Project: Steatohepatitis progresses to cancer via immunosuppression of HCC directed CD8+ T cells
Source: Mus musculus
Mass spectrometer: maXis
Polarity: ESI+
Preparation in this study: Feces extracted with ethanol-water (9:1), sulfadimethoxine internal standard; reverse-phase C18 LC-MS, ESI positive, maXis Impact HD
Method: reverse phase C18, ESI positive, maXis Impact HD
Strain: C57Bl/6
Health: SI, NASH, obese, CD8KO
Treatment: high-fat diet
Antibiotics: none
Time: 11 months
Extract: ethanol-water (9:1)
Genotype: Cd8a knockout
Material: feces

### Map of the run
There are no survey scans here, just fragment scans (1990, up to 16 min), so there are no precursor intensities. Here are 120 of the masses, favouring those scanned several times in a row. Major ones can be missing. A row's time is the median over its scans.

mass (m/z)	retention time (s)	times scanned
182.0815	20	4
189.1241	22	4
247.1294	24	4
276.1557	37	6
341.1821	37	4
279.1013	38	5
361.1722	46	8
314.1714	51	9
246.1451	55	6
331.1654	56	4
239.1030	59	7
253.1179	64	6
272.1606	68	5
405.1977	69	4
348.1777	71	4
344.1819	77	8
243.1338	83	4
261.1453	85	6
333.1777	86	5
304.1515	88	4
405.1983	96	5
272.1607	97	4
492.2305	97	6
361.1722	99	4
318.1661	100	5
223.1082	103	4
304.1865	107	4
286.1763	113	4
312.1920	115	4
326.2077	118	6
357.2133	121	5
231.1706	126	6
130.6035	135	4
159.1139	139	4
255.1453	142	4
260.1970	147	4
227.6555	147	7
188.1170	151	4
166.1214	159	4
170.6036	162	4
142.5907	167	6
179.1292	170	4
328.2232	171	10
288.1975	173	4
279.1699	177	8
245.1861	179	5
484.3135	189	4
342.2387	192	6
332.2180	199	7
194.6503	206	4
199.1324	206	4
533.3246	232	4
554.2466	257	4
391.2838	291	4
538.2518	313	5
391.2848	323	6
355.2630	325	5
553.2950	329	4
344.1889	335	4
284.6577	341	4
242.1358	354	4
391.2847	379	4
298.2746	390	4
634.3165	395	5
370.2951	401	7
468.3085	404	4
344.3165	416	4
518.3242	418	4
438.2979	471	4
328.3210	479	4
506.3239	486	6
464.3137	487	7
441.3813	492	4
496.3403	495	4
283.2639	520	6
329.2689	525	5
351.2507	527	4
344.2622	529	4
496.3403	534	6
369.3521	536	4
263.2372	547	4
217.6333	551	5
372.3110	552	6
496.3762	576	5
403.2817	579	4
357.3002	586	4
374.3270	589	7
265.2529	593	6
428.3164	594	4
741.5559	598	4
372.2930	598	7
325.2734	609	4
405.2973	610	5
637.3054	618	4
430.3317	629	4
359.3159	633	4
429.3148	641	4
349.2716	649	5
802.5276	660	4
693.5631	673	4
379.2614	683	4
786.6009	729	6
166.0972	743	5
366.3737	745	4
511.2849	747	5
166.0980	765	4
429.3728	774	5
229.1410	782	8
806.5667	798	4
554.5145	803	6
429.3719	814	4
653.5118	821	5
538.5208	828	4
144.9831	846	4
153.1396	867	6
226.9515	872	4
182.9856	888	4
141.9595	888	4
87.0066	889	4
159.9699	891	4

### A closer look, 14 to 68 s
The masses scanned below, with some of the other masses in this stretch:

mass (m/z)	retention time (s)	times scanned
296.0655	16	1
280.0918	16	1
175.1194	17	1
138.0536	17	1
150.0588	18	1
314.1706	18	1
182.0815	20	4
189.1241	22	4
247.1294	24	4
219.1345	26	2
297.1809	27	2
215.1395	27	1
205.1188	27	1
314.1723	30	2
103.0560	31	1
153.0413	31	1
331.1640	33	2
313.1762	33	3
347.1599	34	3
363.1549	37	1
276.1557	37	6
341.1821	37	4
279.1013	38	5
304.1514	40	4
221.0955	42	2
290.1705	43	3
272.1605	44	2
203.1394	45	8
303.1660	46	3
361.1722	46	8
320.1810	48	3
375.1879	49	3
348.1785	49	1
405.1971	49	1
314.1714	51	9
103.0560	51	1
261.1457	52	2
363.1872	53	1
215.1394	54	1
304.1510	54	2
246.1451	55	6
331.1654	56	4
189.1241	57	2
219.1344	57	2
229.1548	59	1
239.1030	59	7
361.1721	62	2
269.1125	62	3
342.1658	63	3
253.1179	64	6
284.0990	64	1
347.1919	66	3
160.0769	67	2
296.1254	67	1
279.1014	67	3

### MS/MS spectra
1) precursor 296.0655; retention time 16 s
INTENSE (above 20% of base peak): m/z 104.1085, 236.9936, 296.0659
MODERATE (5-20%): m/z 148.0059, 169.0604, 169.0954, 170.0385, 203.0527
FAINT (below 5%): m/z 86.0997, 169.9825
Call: Mass differences fit C3H9N to 236.9936.

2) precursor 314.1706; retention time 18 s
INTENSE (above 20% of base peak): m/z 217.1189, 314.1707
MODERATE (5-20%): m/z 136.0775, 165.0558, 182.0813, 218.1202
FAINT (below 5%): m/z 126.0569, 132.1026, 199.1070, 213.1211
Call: Ranked ion formulas (unconfirmed): C14H24N3O5+ 0.24. Fragments with one fitting formula: 132.1026 C6H14NO2+.

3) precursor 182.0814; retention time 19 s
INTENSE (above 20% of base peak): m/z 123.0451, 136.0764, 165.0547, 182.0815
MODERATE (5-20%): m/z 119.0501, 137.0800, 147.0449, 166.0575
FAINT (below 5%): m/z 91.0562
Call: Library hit: Tyrosine; C9H11NO3; [M+H]+; NC(Cc1ccc(O)cc1)C(=O)O.
Annotated peaks: m/z 119.0501 C8H7O+ (CH5NO2 lost); m/z 123.0451 C7H7O2+ (C2H5NO lost); m/z 136.0764 C8H10NO+ (CH2O2 lost); m/z 147.0449 C9H7O2+ (H2O + NH3 lost); m/z 165.0547 C9H9O3+ (NH3 lost); m/z 182.0815 precursor

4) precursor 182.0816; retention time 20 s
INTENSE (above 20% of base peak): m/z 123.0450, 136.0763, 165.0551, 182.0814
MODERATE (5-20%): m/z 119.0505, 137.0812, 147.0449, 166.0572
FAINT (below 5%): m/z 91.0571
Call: Tyrosine, C9H11NO3, [M+H]+, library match (level 2). SMILES c1(O)ccc(CC(N)C(=O)O)cc1.
Annotated peaks: m/z 119.0505 C8H7O+ (CH5NO2 lost); m/z 123.0450 C7H7O2+ (C2H5NO lost); m/z 136.0763 C8H10NO+ (CH2O2 lost); m/z 147.0449 C9H7O2+ (H2O + NH3 lost); m/z 165.0551 C9H9O3+ (NH3 lost); m/z 182.0814 precursor

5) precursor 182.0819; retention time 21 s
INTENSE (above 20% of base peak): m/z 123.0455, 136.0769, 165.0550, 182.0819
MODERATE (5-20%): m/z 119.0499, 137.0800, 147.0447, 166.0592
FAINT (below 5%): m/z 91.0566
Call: [M+H]+, C9H11NO3, NC(Cc1ccc(O)cc1)C(=O)O, Tyrosine [level 2].
Annotated peaks: m/z 119.0499 C8H7O+ (CH5NO2 lost); m/z 123.0455 C7H7O2+ (C2H5NO lost); m/z 136.0769 C8H10NO+ (CH2O2 lost); m/z 147.0447 C9H7O2+ (H2O + NH3 lost); m/z 165.0550 C9H9O3+ (NH3 lost); m/z 182.0819 precursor

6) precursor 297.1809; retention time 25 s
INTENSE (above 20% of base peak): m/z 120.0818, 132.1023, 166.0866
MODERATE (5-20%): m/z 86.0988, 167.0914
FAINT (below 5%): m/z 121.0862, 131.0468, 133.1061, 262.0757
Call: The ion is C15H25N2O4+. Class: Carboxylic acids and derivatives.
Annotated peaks: m/z 120.0818 C8H10N+; m/z 132.1023 C6H14NO2+; m/z 166.0866 C9H12NO2+

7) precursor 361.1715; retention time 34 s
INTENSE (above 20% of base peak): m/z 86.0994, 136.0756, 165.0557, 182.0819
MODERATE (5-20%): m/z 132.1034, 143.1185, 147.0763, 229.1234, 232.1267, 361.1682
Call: Fragments with one fitting formula: 147.0763 C5H11N2O3+, 143.1185 C7H15N2O+.

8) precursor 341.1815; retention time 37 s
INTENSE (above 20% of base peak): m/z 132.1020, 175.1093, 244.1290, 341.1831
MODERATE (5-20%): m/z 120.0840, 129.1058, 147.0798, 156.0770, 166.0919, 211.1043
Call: Fragments with one fitting formula: 156.0770 C6H10N3O2+.

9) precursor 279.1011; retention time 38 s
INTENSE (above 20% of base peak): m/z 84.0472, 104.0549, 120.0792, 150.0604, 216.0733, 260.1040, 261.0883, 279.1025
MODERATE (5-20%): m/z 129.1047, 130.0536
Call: Likely formula C10H18N2O5S ([M+H]+, ion C10H19N2O5S+).

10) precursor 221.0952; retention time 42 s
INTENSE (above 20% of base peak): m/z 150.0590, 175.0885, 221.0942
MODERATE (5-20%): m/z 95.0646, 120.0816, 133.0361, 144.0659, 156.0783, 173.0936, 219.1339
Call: Mass differences fit CH4S to 173.0936. Fragments with one fitting formula: 144.0659 C6H10NO3+.

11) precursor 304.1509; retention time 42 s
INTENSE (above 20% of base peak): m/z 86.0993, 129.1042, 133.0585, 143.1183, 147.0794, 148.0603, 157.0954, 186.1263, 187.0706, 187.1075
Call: The ion is C12H22N3O6+. A better scan would help confirm this.

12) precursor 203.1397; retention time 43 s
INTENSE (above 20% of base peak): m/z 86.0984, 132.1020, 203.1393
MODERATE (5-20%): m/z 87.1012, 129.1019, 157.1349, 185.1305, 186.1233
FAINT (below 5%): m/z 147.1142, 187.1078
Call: The ion is C9H19N2O3+. A better scan would help confirm this.

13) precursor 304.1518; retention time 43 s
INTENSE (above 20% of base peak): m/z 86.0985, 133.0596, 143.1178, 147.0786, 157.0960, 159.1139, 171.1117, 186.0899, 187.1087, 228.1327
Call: Unknown.

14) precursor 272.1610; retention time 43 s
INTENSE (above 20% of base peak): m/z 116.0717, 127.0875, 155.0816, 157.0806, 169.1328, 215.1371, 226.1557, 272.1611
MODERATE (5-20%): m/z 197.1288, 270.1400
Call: Likely formula C12H21N3O4 ([M+H]+, ion C12H22N3O4+).

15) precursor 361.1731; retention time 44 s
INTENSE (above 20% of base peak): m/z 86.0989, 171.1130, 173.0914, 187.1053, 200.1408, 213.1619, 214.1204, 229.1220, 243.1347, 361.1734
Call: Ion formula probably C14H25N4O7+. A better scan would help confirm this.
Ranked candidates for C14H24N4O7 [M+H]+: Leu-Asp-Asn, CC(C)CC(N)C(=O)NC(CC(=O)O)C(=O)NC(CC(N)=O)C(=O)O, p=0.06; Ile-Asp-Asn, CCC(C)C(N)C(=O)NC(CC(=O)O)C(=O)NC(CC(N)=O)C(=O)O, p=0.04; Val-Glu-Asn, CC(C)C(N)C(=O)NC(CCC(=O)O)C(=O)NC(CC(N)=O)C(=O)O, p=0.03; not listed, p=0.87
Annotated peaks: m/z 171.1130 C8H15N2O2+; m/z 200.1408 C9H18N3O2+; m/z 229.1220 C13H15N3O+•; m/z 243.1347 C11H19N2O4+; m/z 361.1734 precursor

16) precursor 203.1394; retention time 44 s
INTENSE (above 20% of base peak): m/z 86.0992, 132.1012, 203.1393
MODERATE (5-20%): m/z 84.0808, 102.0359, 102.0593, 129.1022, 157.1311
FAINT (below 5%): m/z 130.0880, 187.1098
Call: Likely formula C9H18N2O3 ([M+H]+, ion C9H19N2O3+).

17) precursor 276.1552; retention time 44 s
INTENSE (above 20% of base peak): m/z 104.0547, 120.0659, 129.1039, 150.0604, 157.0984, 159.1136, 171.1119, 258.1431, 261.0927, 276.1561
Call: Ion formula probably C11H22N3O5+. A better scan would help confirm this.

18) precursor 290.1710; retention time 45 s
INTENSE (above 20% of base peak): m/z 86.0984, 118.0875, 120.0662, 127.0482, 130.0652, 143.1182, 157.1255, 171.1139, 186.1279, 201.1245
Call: Fragments with one fitting formula: 120.0662 C4H10NO3+, 118.0875 C5H12NO2+.

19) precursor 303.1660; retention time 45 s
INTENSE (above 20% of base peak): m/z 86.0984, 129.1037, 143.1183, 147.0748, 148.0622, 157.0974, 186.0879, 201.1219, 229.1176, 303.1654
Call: No annotation.

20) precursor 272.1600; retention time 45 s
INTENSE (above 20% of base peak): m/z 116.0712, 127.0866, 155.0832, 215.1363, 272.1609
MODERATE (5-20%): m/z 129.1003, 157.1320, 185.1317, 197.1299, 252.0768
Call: Ion formula probably C12H22N3O4+. A better scan would help confirm this.

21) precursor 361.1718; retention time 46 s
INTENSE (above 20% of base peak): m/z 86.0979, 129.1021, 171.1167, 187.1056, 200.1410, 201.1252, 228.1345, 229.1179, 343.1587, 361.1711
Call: Ion formula probably C14H25N4O7+.
Ranked candidates for C14H24N4O7 [M+H]+: Asn-Ile-Asp, CCC(C)C(NC(=O)C(N)CC(N)=O)C(=O)NC(CC(=O)O)C(=O)O, p=0.05; Asp-Leu-Asn, CC(C)CC(NC(=O)C(N)CC(=O)O)C(=O)NC(CC(N)=O)C(=O)O, p=0.04; Asn-Leu-Asp, CC(C)CC(NC(=O)C(N)CC(N)=O)C(=O)NC(CC(=O)O)C(=O)O, p=0.04; CCC(C)C(NC(=O)CNC(=O)CN)C(=O)NC(CC(=O)O)C(=O)O (in silico), p=0.03; not listed, p=0.84
Annotated peaks: m/z 129.1021 C6H13N2O+; m/z 200.1410 C9H18N3O2+; m/z 201.1252 C9H17N2O3+; m/z 228.1345 C10H18N3O3+; m/z 229.1179 C10H17N2O4+; m/z 361.1711 precursor

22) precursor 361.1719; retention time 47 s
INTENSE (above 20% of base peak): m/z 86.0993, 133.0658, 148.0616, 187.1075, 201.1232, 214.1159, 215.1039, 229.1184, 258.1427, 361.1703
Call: No confident match or formula.

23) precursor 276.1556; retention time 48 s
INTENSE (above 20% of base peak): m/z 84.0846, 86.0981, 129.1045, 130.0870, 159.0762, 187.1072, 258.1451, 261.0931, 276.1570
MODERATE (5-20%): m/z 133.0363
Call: Ion formula probably C11H22N3O5+. A better scan would help confirm this.

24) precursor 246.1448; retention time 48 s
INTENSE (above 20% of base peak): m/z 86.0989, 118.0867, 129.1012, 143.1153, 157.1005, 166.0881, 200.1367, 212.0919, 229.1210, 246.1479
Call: Fragments with one fitting formula: 118.0867 C5H12NO2+.

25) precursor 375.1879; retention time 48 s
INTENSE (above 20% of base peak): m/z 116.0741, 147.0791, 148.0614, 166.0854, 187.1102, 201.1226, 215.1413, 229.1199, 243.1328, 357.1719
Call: Unknown.

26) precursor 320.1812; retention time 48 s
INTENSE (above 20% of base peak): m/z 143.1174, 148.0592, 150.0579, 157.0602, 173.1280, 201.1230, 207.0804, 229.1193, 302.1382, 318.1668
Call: Mass differences fit C3H9NO2 to 229.1193.

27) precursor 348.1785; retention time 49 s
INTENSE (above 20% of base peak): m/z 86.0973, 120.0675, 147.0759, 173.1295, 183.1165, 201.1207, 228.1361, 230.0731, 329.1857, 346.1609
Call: Fragments with one fitting formula: 86.0973 C5H12N+. Commonly read as 86.0973 (leucine or isoleucine immonium), though other structures fit.

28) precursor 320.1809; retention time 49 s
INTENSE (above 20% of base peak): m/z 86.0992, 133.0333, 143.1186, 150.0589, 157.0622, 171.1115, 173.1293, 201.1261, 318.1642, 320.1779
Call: Fragments with one fitting formula: 143.1186 C7H15N2O+.

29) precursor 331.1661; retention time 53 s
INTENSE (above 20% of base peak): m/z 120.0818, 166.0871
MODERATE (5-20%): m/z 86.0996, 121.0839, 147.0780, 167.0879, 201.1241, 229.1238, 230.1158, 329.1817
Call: The ion is C18H23N2O4+. Class: Carboxylic acids and derivatives.
Annotated peaks: m/z 120.0818 C8H10N+; m/z 166.0871 C9H12NO2+; m/z 201.1241 C9H17N2O3+; m/z 229.1238 C15H17O2+

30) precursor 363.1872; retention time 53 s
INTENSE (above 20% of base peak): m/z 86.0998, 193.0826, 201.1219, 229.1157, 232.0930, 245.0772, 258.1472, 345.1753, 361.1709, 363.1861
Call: Unassigned.

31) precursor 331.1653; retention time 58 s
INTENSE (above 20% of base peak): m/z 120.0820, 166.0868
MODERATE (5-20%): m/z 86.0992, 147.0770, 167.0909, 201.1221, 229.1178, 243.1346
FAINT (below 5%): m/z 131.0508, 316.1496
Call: The ion is C18H23N2O4+. Class: Carboxylic acids and derivatives.
Annotated peaks: m/z 120.0820 C8H10N+; m/z 147.0770 C5H11N2O3+; m/z 166.0868 C9H12NO2+; m/z 243.1346 C11H19N2O4+ (C7H4 lost)

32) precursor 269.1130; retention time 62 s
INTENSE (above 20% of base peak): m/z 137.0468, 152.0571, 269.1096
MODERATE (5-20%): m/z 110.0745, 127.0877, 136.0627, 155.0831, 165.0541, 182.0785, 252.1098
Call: Ion formula probably C12H17N2O5+. This spectrum alone may not be enough to confirm it.

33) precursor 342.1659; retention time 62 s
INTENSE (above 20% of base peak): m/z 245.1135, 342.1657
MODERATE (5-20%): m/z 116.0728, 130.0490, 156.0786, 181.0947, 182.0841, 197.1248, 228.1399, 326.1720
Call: No annotation.

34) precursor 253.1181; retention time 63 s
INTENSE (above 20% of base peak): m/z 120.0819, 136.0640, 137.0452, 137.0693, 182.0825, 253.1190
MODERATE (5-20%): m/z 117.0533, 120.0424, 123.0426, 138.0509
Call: Ion formula probably C12H17N2O4+.
Annotated peaks: m/z 120.0819 C8H10N+; m/z 136.0640 C7H8N2O+•; m/z 182.0825 C9H12NO3+ (C3H5NO lost); m/z 253.1190 precursor

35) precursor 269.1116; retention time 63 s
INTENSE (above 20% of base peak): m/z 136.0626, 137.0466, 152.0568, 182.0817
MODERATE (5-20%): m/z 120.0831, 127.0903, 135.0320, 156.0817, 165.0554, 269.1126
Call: Ion formula probably C10H18N2NaO5+. Another ion of the same compound would help confirm this.
Annotated peaks: m/z 152.0568 C4H10NO5+; m/z 165.0554 C9H9O3+; m/z 182.0817 C9H12NO3+; m/z 269.1126 precursor

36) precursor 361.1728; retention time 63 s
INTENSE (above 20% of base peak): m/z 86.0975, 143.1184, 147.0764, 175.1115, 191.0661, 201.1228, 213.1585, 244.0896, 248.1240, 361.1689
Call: Fragments with one fitting formula: 147.0764 C5H11N2O3+, 86.0975 C5H12N+. Commonly read as 86.0975 (leucine or isoleucine immonium), though other structures fit.

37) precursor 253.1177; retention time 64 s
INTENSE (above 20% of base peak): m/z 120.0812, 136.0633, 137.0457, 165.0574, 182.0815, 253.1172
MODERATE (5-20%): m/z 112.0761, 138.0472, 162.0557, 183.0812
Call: Mass differences fit C3H9NO2 to 162.0557. Fragments with one fitting formula: 120.0812 C8H10N+, 112.0761 C6H10NO+. Commonly read as 120.0812 (phenylalanine immonium), though other structures fit.

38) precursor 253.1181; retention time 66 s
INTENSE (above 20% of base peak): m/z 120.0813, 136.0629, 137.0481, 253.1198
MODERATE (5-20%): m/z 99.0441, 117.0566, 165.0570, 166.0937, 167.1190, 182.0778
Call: Ion formula probably C12H17N2O4+. A better scan would help confirm this.
Ranked candidates for C12H16N2O4 [M+H]+: H-Phe-Ser-OH, NC(Cc1ccccc1)C(=O)NC(CO)C(=O)O, p=0.10; not listed, p=0.90
Annotated peaks: m/z 99.0441 C5H7O2+; m/z 120.0813 C8H10N+; m/z 136.0629 C7H8N2O+•; m/z 137.0481 C7H7NO2+•; m/z 165.0570 C12H7N+•; m/z 167.1190 C9H15N2O+ (C3H2O3 lost); m/z 253.1198 precursor

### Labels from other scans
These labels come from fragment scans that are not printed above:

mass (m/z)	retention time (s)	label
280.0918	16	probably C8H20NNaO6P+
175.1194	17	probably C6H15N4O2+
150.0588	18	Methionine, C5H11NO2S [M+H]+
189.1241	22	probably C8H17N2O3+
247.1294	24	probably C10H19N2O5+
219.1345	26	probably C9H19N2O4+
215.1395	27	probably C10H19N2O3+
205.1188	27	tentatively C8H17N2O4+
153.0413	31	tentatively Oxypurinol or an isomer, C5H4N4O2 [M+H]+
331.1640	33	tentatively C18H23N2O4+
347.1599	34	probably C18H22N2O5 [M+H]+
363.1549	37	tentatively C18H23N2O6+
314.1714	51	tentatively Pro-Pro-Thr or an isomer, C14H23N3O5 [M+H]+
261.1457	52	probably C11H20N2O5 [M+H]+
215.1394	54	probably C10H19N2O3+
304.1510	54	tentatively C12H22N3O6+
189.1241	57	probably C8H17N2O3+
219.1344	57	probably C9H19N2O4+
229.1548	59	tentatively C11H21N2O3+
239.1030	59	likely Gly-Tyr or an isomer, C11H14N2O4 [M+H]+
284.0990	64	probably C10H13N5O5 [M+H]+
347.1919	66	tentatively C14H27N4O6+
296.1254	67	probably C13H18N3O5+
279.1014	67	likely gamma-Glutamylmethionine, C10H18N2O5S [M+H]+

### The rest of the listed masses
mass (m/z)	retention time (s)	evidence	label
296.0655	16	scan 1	unknown
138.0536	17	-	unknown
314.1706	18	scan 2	unknown
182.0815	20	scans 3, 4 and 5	putatively Tyrosine, C9H11NO3 [M+H]+
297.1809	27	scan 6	C15H25N2O4+
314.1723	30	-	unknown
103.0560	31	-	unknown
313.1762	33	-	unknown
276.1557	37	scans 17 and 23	tentatively C11H22N3O5+
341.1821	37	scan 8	unknown
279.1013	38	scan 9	probably C10H18N2O5S [M+H]+
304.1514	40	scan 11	probably C12H22N3O6+
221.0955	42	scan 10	unknown
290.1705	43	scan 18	unknown
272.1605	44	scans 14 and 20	probably C12H21N3O4 [M+H]+
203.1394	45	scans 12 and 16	probably C9H18N2O3 [M+H]+
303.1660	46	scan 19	unknown
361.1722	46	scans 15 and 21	tentatively C14H25N4O7+
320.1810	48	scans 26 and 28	unknown
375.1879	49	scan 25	unknown
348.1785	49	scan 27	unknown
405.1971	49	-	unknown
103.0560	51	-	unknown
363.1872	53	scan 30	unknown
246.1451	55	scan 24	unknown
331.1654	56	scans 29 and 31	C18H23N2O4+
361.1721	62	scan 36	unknown
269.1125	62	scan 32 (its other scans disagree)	tentatively C12H17N2O5+
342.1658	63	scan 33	unknown
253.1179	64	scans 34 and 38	tentatively C12H17N2O4+
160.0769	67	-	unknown